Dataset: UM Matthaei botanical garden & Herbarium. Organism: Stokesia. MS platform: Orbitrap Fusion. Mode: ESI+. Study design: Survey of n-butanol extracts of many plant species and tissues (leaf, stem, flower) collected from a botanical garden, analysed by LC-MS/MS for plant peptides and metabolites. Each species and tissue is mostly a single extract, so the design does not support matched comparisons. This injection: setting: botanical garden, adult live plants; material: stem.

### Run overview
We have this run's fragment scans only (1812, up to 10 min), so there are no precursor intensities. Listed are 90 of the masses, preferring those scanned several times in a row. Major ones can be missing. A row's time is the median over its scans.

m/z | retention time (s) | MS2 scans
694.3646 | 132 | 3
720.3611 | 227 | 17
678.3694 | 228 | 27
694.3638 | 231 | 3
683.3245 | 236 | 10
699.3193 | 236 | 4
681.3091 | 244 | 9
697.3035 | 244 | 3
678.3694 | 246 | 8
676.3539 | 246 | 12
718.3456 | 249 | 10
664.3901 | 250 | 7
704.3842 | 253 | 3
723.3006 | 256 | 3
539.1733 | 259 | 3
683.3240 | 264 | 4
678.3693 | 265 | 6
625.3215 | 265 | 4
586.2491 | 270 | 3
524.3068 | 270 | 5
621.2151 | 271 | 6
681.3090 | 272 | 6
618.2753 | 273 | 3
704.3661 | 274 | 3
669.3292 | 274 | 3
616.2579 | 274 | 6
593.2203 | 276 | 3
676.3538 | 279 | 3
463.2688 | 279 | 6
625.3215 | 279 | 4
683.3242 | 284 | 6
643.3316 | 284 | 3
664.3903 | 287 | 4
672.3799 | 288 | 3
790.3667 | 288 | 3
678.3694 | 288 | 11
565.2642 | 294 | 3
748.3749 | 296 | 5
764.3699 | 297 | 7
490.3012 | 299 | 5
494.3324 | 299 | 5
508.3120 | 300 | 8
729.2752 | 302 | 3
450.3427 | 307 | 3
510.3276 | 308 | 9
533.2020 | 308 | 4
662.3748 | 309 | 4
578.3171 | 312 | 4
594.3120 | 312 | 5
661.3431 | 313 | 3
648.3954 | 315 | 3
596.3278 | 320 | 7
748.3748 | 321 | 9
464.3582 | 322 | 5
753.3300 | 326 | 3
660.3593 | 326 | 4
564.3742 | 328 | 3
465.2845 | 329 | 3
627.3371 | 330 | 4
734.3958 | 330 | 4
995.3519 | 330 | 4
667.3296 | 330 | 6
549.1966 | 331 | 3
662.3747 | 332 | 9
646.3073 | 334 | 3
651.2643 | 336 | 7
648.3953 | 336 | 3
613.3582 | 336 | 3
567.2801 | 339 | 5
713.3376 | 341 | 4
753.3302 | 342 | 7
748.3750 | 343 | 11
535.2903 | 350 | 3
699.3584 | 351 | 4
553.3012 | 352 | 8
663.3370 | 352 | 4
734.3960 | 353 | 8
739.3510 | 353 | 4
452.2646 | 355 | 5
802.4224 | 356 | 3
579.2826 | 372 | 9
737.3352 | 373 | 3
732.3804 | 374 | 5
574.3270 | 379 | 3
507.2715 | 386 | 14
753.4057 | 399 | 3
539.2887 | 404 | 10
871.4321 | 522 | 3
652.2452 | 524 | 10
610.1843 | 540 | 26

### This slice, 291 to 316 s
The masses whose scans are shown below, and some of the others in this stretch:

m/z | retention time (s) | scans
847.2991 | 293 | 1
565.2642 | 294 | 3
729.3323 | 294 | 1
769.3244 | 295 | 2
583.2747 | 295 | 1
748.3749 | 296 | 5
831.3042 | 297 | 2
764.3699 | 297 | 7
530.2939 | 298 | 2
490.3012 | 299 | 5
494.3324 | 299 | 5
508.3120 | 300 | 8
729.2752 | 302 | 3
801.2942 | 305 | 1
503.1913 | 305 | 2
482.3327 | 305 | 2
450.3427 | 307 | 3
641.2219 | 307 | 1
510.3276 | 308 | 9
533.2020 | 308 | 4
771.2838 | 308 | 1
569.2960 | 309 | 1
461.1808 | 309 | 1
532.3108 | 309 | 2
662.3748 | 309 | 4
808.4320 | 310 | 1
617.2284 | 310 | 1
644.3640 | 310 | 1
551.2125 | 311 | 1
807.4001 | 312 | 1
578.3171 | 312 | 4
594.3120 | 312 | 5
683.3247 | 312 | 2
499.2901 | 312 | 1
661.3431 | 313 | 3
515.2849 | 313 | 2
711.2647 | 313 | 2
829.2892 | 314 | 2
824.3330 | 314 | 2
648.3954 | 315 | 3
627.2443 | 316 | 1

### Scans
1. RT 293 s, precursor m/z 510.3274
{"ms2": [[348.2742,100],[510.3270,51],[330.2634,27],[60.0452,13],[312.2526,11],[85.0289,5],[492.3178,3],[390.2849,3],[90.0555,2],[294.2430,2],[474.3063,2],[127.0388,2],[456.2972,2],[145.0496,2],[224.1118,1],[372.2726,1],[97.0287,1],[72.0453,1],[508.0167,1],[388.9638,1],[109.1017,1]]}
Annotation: Likely formula C24H47NO10 ([M+H]+, ion C24H48NO10+). Confidence 0.97.
Peak formulas, by exact mass: 60.0452 C2H6NO+ | 85.0289 C4H5O2+ | 312.2526 C18H34NO3+ | 330.2634 C18H36NO4+ | 348.2742 C18H38NO5+ | 510.3270 precursor

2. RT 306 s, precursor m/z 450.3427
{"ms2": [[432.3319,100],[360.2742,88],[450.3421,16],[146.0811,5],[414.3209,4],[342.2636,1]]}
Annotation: Ion C23H48NO7+; neutral C23H47NO7, RDBE 1; structure open.
Peak formulas, by exact mass: 146.0811 C6H12NO3+ | 360.2742 C19H38NO5+ (C4H10O2 lost) | 432.3319 C23H46NO6+ (H2O lost) | 450.3421 precursor

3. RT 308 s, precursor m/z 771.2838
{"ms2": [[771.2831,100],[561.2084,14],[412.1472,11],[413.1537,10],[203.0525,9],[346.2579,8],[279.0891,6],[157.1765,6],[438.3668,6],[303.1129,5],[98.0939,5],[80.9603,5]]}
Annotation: Likely formula C37H48O16 ([M+Na]+, ion C37H48NaO16+). This scan alone may not settle the call. Confidence 0.79.
Peak formulas, by exact mass: 203.0525 C6H12NaO6+ | 412.1472 C30H20O2+• | 561.2084 C30H34NaO9+ | 771.2831 precursor
Ranked candidates for C37H48O16 [M+Na]+: COc1cc(C(OC2OC(CO)C(O)C(O)C2O)C(CO)Oc2c(OC)cc(C3Oc4c(OC)cc(CCCO)cc4C3CO)cc2OC)ccc1O (in silico) 8% | COc1cc(C(O)C(COC2OC(CO)C(O)C(O)C2O)Oc2c(OC)cc(C3Oc4c(OC)cc(CCCO)cc4C3CO)cc2OC)ccc1O (in silico) 3% | none of these 89%

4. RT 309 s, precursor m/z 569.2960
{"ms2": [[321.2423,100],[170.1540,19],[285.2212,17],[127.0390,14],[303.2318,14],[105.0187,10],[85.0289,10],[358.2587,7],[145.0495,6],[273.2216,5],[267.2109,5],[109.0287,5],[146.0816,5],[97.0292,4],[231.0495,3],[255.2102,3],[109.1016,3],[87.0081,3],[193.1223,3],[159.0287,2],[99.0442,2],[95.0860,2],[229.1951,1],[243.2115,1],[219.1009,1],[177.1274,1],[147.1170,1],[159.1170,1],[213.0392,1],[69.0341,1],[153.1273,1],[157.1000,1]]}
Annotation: Likely formula C29H44O11 ([M+H]+, ion C29H45O11+). Confidence 0.97.
Peak formulas, by exact mass: 85.0289 C4H5O2+ | 105.0187 C3H5O4+ | 109.0287 C6H5O2+ | 127.0390 C6H7O3+ | 145.0495 C6H9O4+ | 267.2109 C20H27+ | 273.2216 C19H29O+ | 285.2212 C20H29O+ | 303.2318 C20H31O2+ | 321.2423 C20H33O3+

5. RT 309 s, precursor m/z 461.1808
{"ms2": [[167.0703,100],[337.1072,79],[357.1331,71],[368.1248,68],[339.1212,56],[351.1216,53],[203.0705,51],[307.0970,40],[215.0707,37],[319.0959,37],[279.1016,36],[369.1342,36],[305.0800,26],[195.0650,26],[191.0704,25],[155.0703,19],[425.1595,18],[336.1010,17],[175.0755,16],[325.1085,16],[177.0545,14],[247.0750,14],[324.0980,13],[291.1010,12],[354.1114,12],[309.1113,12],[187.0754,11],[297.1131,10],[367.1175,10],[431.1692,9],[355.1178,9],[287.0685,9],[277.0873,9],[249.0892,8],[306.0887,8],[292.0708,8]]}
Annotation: Likely formula C24H28O9 ([M+H]+, ion C24H29O9+). Confidence 0.88.
Peak formulas, by exact mass: 155.0703 C8H11O3+ | 167.0703 C9H11O3+ | 175.0755 C11H11O2+ | 177.0545 C10H9O3+ | 187.0754 C12H11O2+ | 191.0704 C11H11O3+ | 195.0650 C10H11O4+ | 203.0705 C12H11O3+ | 215.0707 C13H11O3+ | 247.0750 C17H11O2+ | 279.1016 C18H15O3+ | 297.1131 C18H17O4+ | 309.1113 C19H17O4+ | 324.0980 C19H16O5+• | 325.1085 C19H17O5+ | 339.1212 C20H19O5+ | 351.1216 C21H19O5+ | 354.1114 C20H18O6+• | 355.1178 C20H19O6+ | 357.1331 C20H21O6+ | 367.1175 C21H19O6+ | 368.1248 C21H20O6+• | 369.1342 C21H21O6+ (C3H8O3 lost) | 425.1595 C24H25O7+ (2 H2O lost) | 431.1692 C23H27O8+ (CH2O lost)

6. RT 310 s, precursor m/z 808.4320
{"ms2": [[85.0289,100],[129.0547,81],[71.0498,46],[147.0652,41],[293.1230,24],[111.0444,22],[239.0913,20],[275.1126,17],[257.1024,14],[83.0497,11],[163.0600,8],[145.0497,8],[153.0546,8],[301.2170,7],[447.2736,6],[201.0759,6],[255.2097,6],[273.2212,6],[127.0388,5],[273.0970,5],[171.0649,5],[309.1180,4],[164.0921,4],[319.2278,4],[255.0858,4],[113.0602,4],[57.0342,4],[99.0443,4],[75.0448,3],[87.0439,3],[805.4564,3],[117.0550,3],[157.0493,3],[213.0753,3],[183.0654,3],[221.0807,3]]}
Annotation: Likely formula C38H62O17 ([M+NH4]+, ion C38H66NO17+). Confidence 0.90.
Peak formulas, by exact mass: 71.0498 C4H7O+ | 83.0497 C5H7O+ | 85.0289 C4H5O2+ | 111.0444 C6H7O2+ | 127.0388 C6H7O3+ | 129.0547 C6H9O3+ | 145.0497 C6H9O4+ | 147.0652 C6H11O4+ | 153.0546 C8H9O3+ | 163.0600 C6H11O5+ | 164.0921 C6H14NO4+ | 171.0649 C8H11O4+ | 201.0759 C9H13O5+ | 239.0913 C12H15O5+ | 255.2097 C19H27+ | 257.1024 C12H17O6+ | 273.0970 C12H17O7+ | 273.2212 C19H29O+ | 275.1126 C12H19O7+ | 293.1230 C12H21O8+ | 301.2170 C20H29O2+ | 309.1180 C12H21O9+ | 447.2736 C26H39O6+

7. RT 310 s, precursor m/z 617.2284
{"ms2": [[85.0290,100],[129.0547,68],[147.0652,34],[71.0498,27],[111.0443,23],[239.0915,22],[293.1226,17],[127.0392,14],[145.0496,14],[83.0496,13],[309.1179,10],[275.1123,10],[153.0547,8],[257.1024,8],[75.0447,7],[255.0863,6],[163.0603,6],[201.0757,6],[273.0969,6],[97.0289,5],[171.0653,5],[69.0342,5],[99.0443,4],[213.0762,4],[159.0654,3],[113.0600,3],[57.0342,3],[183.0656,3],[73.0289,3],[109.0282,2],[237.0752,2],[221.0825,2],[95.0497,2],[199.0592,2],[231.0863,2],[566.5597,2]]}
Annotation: Composition C24H41O18+; not identified further. Confidence 0.91.
Peak formulas, by exact mass: 69.0342 C4H5O+ | 71.0498 C4H7O+ | 75.0447 C3H7O2+ | 83.0496 C5H7O+ | 85.0290 C4H5O2+ | 97.0289 C5H5O2+ | 99.0443 C5H7O2+ | 111.0443 C6H7O2+ | 127.0392 C6H7O3+ | 129.0547 C6H9O3+ | 145.0496 C6H9O4+ | 147.0652 C6H11O4+ | 153.0547 C8H9O3+ | 163.0603 C6H11O5+ | 171.0653 C8H11O4+ | 201.0757 C9H13O5+ | 239.0915 C12H15O5+ | 255.0863 C12H15O6+ | 257.1024 C12H17O6+ | 273.0969 C12H17O7+ | 275.1123 C12H19O7+ | 293.1226 C12H21O8+ | 309.1179 C12H21O9+

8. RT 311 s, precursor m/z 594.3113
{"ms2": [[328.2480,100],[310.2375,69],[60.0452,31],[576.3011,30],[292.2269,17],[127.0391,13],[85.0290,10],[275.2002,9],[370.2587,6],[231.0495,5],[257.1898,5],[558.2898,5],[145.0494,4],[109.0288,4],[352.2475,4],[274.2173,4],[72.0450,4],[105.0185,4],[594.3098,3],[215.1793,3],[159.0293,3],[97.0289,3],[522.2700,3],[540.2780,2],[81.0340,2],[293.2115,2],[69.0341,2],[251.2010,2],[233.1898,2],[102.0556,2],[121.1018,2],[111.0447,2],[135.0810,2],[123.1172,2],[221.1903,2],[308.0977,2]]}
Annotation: Composition C27H48NO13+; not identified further. Confidence 1.00.
Peak formulas, by exact mass: 60.0452 C2H6NO+ | 85.0290 C4H5O2+ | 109.0288 C6H5O2+ | 127.0391 C6H7O3+ | 145.0494 C6H9O4+ | 231.0495 C9H11O7+ | 257.1898 C18H25O+ | 275.2002 C18H27O2+ | 292.2269 C18H30NO2+ | 310.2375 C18H32NO3+ | 328.2480 C18H34NO4+ | 370.2587 C20H36NO5+ | 558.2898 C27H44NO11+ (2 H2O lost) | 576.3011 C27H46NO12+ (H2O lost) | 594.3098 precursor

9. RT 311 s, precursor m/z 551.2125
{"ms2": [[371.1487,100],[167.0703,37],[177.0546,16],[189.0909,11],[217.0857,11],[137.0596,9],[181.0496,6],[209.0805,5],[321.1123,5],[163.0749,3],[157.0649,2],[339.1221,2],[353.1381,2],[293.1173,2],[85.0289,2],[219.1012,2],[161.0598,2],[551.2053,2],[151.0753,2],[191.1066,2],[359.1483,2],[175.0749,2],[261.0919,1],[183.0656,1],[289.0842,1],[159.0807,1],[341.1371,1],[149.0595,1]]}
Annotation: Composition C27H35O12+; not identified further. Confidence 0.99.
Peak formulas, by exact mass: 137.0596 C8H9O2+ | 167.0703 C9H11O3+ | 177.0546 C10H9O3+ | 181.0496 C9H9O4+ | 189.0909 C12H13O2+ | 209.0805 C11H13O4+ | 217.0857 C13H13O3+ | 371.1487 C21H23O6+

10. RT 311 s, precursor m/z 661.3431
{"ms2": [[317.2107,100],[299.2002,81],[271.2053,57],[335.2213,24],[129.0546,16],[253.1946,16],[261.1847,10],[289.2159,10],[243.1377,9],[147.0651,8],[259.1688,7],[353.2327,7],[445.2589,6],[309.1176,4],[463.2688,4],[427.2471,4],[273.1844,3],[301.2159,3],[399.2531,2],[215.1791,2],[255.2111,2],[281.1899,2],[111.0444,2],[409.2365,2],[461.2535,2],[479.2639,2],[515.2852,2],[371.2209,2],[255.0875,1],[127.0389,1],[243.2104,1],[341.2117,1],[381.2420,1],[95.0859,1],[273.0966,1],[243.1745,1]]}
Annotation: Likely formula C32H52O14 ([M+H]+, ion C32H53O14+). Confidence 0.97. Class: Prenol lipids.
Peak formulas, by exact mass: 129.0546 C6H9O3+ | 147.0651 C6H11O4+ | 243.1377 C16H19O2+ | 253.1946 C19H25+ | 259.1688 C17H23O2+ | 261.1847 C17H25O2+ | 271.2053 C19H27O+ | 289.2159 C19H29O2+ | 299.2002 C20H27O2+ | 309.1176 C12H21O9+ | 317.2107 C20H29O3+ | 335.2213 C20H31O4+ | 353.2327 C20H33O5+ | 463.2688 C26H39O7+

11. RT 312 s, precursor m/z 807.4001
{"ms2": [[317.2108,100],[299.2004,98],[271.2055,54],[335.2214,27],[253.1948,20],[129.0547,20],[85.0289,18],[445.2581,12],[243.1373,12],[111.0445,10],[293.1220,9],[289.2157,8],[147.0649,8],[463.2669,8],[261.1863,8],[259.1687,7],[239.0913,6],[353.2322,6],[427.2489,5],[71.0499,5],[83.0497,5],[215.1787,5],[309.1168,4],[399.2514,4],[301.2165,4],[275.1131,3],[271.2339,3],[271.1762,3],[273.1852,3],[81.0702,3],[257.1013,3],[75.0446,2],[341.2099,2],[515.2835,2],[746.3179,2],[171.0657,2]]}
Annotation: Likely formula C38H62O18 ([M+H]+, ion C38H63O18+). Confidence 0.77.
Peak formulas, by exact mass: 71.0499 C4H7O+ | 83.0497 C5H7O+ | 85.0289 C4H5O2+ | 111.0445 C6H7O2+ | 129.0547 C6H9O3+ | 147.0649 C6H11O4+ | 215.1787 C16H23+ | 239.0913 C12H15O5+ | 243.1373 C16H19O2+ | 253.1948 C19H25+ | 259.1687 C17H23O2+ | 261.1863 C17H25O2+ | 271.2055 C19H27O+ | 289.2157 C19H29O2+ | 293.1220 C12H21O8+ | 299.2004 C20H27O2+ | 317.2108 C20H29O3+ | 335.2214 C20H31O4+ | 353.2322 C20H33O5+ | 427.2489 C26H35O5+ | 445.2581 C26H37O6+

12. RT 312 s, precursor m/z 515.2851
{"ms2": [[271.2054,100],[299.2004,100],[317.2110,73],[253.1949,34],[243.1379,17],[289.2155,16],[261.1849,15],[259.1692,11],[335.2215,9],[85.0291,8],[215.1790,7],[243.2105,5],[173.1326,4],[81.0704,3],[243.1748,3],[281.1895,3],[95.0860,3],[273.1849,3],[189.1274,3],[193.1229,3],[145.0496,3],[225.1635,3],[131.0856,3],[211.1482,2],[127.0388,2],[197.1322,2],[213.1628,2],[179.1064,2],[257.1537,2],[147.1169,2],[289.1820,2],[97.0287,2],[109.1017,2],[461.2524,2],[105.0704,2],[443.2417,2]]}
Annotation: Likely formula C26H42O10 ([M+H]+, ion C26H43O10+). Confidence 0.96.
Peak formulas, by exact mass: 85.0291 C4H5O2+ | 173.1326 C13H17+ | 215.1790 C16H23+ | 243.1379 C16H19O2+ | 243.2105 C18H27+ | 253.1949 C19H25+ | 259.1692 C17H23O2+ | 261.1849 C17H25O2+ | 271.2054 C19H27O+ | 289.2155 C19H29O2+ | 317.2110 C20H29O3+ | 335.2215 C20H31O4+

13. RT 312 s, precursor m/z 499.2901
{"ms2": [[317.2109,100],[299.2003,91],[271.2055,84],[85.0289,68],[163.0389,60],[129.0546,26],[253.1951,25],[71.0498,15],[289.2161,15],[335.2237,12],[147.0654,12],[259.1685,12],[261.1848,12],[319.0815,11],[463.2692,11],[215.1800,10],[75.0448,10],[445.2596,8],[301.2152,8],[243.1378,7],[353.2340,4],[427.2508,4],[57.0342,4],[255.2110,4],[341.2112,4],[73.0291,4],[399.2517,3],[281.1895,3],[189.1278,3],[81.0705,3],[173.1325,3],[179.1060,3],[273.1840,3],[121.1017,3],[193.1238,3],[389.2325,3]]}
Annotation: Likely formula C26H42O9 ([M+H]+, ion C26H43O9+). Confidence 0.93.
Peak formulas, by exact mass: 71.0498 C4H7O+ | 75.0448 C3H7O2+ | 85.0289 C4H5O2+ | 129.0546 C6H9O3+ | 147.0654 C6H11O4+ | 163.0389 C9H7O3+ | 215.1800 C16H23+ | 243.1378 C16H19O2+ | 253.1951 C19H25+ | 259.1685 C17H23O2+ | 261.1848 C17H25O2+ | 271.2055 C19H27O+ | 289.2161 C19H29O2+ | 301.2152 C20H29O2+ | 317.2109 C20H29O3+ | 335.2237 C20H31O4+ | 353.2340 C20H33O5+ | 445.2596 C26H37O6+ (3 H2O lost) | 463.2692 C26H39O7+ (2 H2O lost)

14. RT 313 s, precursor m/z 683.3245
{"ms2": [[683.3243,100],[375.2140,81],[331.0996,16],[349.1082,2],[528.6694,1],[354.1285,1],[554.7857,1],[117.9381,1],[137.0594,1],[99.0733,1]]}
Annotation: Comes out with scan 10, and together they fit one molecule, C32H52O14, as [M+H]+ there and [M+Na]+ here. The ion is then C32H52NaO14+.
Peak formulas, by exact mass: 331.0996 C12H20NaO9+ | 375.2140 C20H32NaO5+ | 683.3243 precursor

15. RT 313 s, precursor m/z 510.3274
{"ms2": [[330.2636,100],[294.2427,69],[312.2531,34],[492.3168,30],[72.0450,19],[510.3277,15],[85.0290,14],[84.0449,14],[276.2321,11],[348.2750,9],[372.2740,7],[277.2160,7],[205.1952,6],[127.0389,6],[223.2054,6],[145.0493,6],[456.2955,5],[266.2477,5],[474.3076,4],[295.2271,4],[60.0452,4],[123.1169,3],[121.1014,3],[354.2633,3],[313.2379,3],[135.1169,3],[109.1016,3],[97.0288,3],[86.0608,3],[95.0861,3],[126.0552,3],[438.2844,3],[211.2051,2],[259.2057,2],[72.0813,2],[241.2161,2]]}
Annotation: Likely formula C24H47NO10 ([M+H]+, ion C24H48NO10+). Confidence 0.99.
Peak formulas, by exact mass: 72.0450 C3H6NO+ | 84.0449 C4H6NO+ | 85.0290 C4H5O2+ | 127.0389 C6H7O3+ | 145.0493 C6H9O4+ | 205.1952 C15H25+ | 223.2054 C15H27O+ | 266.2477 C17H32NO+ | 276.2321 C18H30NO+ | 277.2160 C18H29O2+ | 312.2531 C18H34NO3+ | 330.2636 C18H36NO4+ | 348.2750 C18H38NO5+ | 372.2740 C20H38NO5+ | 456.2955 C24H42NO7+ (3 H2O lost) | 474.3076 C24H44NO8+ (2 H2O lost) | 492.3168 C24H46NO9+ (H2O lost) | 510.3277 precursor

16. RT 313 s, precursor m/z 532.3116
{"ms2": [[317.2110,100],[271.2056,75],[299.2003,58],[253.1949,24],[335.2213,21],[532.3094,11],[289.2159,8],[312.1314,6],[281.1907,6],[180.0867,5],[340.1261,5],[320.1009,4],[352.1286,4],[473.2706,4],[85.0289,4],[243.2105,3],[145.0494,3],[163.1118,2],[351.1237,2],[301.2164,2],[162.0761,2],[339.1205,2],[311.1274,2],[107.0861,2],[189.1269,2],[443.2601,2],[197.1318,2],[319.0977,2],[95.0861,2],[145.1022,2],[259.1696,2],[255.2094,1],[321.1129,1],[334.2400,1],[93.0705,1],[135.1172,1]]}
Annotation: This mass peaks at the same time as that of scan 1, and together they fit one molecule, C24H47NO10, as [M+H]+ there and [M+Na]+ here. Without that clue: Likely formula C26H42O10 ([M+NH4]+, ion C26H46NO10+). Some main peaks are unassigned, so the spectrum may be mixed.

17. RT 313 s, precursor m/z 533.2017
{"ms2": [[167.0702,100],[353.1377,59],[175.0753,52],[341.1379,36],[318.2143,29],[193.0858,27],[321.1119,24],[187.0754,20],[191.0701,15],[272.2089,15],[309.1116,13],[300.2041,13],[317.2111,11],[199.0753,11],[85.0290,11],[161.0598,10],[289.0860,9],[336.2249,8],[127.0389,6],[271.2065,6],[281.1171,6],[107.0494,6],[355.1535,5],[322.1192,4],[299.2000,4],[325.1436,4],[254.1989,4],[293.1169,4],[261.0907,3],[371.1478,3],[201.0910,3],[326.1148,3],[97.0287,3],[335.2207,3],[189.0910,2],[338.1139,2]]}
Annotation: [M+H-H2O]+ of C27H34O12; a weak lead is COc1cc(C2Oc3c(OC)cc(C=CCO)cc3C2COC2OC(CO)C(O)C(O)C2O)cc(OC)c1O or something close to it. Confidence 0.51. Class: 2-arylbenzofuran flavonoids.
Peak formulas, by exact mass: 85.0290 C4H5O2+ | 107.0494 C7H7O+ | 127.0389 C6H7O3+ | 161.0598 C10H9O2+ | 167.0702 C9H11O3+ | 175.0753 C11H11O2+ | 187.0754 C12H11O2+ | 191.0701 C11H11O3+ | 193.0858 C11H13O3+ | 199.0753 C13H11O2+ | 271.2065 C19H27O+ | 281.1171 C18H17O3+ | 289.0860 C19H13O3+ | 299.2000 C20H27O2+ | 309.1116 C19H17O4+ | 317.2111 C20H29O3+ | 321.1119 C20H17O4+ | 341.1379 C20H21O5+ | 353.1377 C21H21O5+ | 355.1535 C21H23O5+

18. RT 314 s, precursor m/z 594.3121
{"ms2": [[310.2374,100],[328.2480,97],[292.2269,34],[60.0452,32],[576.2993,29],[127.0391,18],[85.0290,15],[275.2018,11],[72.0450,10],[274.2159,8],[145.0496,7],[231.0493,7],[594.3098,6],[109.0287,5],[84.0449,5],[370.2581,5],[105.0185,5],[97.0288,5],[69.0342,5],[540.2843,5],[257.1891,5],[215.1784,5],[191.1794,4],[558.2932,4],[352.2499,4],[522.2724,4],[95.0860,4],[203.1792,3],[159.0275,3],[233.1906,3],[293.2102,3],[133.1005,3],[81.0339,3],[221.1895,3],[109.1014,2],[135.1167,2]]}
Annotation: Composition C27H48NO13+; not identified further. Confidence 1.00.
Peak formulas, by exact mass: 60.0452 C2H6NO+ | 69.0342 C4H5O+ | 72.0450 C3H6NO+ | 84.0449 C4H6NO+ | 85.0290 C4H5O2+ | 97.0288 C5H5O2+ | 105.0185 C3H5O4+ | 109.0287 C6H5O2+ | 127.0391 C6H7O3+ | 145.0496 C6H9O4+ | 231.0493 C9H11O7+ | 257.1891 C18H25O+ | 274.2159 C18H28NO+ | 275.2018 C18H27O2+ | 292.2269 C18H30NO2+ | 310.2374 C18H32NO3+ | 328.2480 C18H34NO4+ | 370.2581 C20H36NO5+ | 576.2993 C27H46NO12+ (H2O lost) | 594.3098 precursor

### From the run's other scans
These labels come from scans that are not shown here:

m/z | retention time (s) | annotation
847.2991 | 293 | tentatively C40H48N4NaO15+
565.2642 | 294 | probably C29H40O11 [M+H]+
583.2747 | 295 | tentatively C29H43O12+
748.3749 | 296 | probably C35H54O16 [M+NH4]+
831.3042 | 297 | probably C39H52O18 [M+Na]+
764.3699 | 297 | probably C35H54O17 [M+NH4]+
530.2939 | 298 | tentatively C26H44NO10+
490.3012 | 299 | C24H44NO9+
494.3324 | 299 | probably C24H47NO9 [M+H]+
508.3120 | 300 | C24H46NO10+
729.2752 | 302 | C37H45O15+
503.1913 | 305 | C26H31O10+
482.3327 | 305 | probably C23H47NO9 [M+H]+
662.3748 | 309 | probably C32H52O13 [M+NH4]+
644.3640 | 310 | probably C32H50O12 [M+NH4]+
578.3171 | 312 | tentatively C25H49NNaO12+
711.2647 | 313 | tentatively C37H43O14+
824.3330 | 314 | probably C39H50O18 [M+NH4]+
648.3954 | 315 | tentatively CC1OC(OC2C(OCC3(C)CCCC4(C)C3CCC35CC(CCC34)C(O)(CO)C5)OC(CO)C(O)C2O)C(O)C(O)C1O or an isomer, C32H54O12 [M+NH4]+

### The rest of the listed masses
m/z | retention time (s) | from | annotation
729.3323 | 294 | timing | probably [M+H-H2O]+ of the molecule that gives 764.3699 (C35H54O17)
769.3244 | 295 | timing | probably [M+Na]+ of the molecule that gives 764.3699 (C35H54O17)
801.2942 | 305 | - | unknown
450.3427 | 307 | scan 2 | C23H48NO7+
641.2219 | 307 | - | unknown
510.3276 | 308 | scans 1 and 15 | probably C24H47NO10 [M+H]+
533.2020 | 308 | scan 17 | tentatively COc1cc(C2Oc3c(OC)cc(C=CCO)cc3C2COC2OC(CO)C(O)C(O)C2O)cc(OC)c1O or an isomer, C27H34O12 [M+H-H2O]+
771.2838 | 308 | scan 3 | probably C37H48O16 [M+Na]+
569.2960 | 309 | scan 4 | probably C29H44O11 [M+H]+
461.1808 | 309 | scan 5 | probably C24H28O9 [M+H]+
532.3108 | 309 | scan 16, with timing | probably C26H42O10 [M+NH4]+ (the spectrum may be mixed), though it may just be [M+Na]+ of the molecule that gives 510.3276 (C24H47NO10)
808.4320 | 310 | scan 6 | probably C38H62O17 [M+NH4]+
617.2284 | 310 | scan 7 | C24H41O18+
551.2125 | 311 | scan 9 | C27H35O12+
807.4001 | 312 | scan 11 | probably C38H62O18 [M+H]+
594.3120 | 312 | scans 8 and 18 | C27H48NO13+
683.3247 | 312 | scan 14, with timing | probably [M+Na]+ of the molecule that gives 661.3431 (C32H52O14)
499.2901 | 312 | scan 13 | probably C26H42O9 [M+H]+
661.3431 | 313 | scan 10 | probably C32H52O14 [M+H]+
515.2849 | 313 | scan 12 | probably C26H42O10 [M+H]+
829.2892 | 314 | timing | probably [M+Na]+ of the molecule that gives 824.3330 (C39H50O18)
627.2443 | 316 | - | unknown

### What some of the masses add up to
- At 297 s, 3 masses probably come from one molecule, C35H54O17: 764.3699 [M+NH4]+, 769.3244 [M+Na]+ and 729.3323 [M+H-H2O]+.
- At 313 s, 2 masses probably come from one molecule, C32H52O14: 661.3431 [M+H]+ and 683.3247 [M+Na]+.
- At 314 s, 2 masses probably come from one molecule, C39H50O18: 824.3330 [M+NH4]+ and 829.2892 [M+Na]+.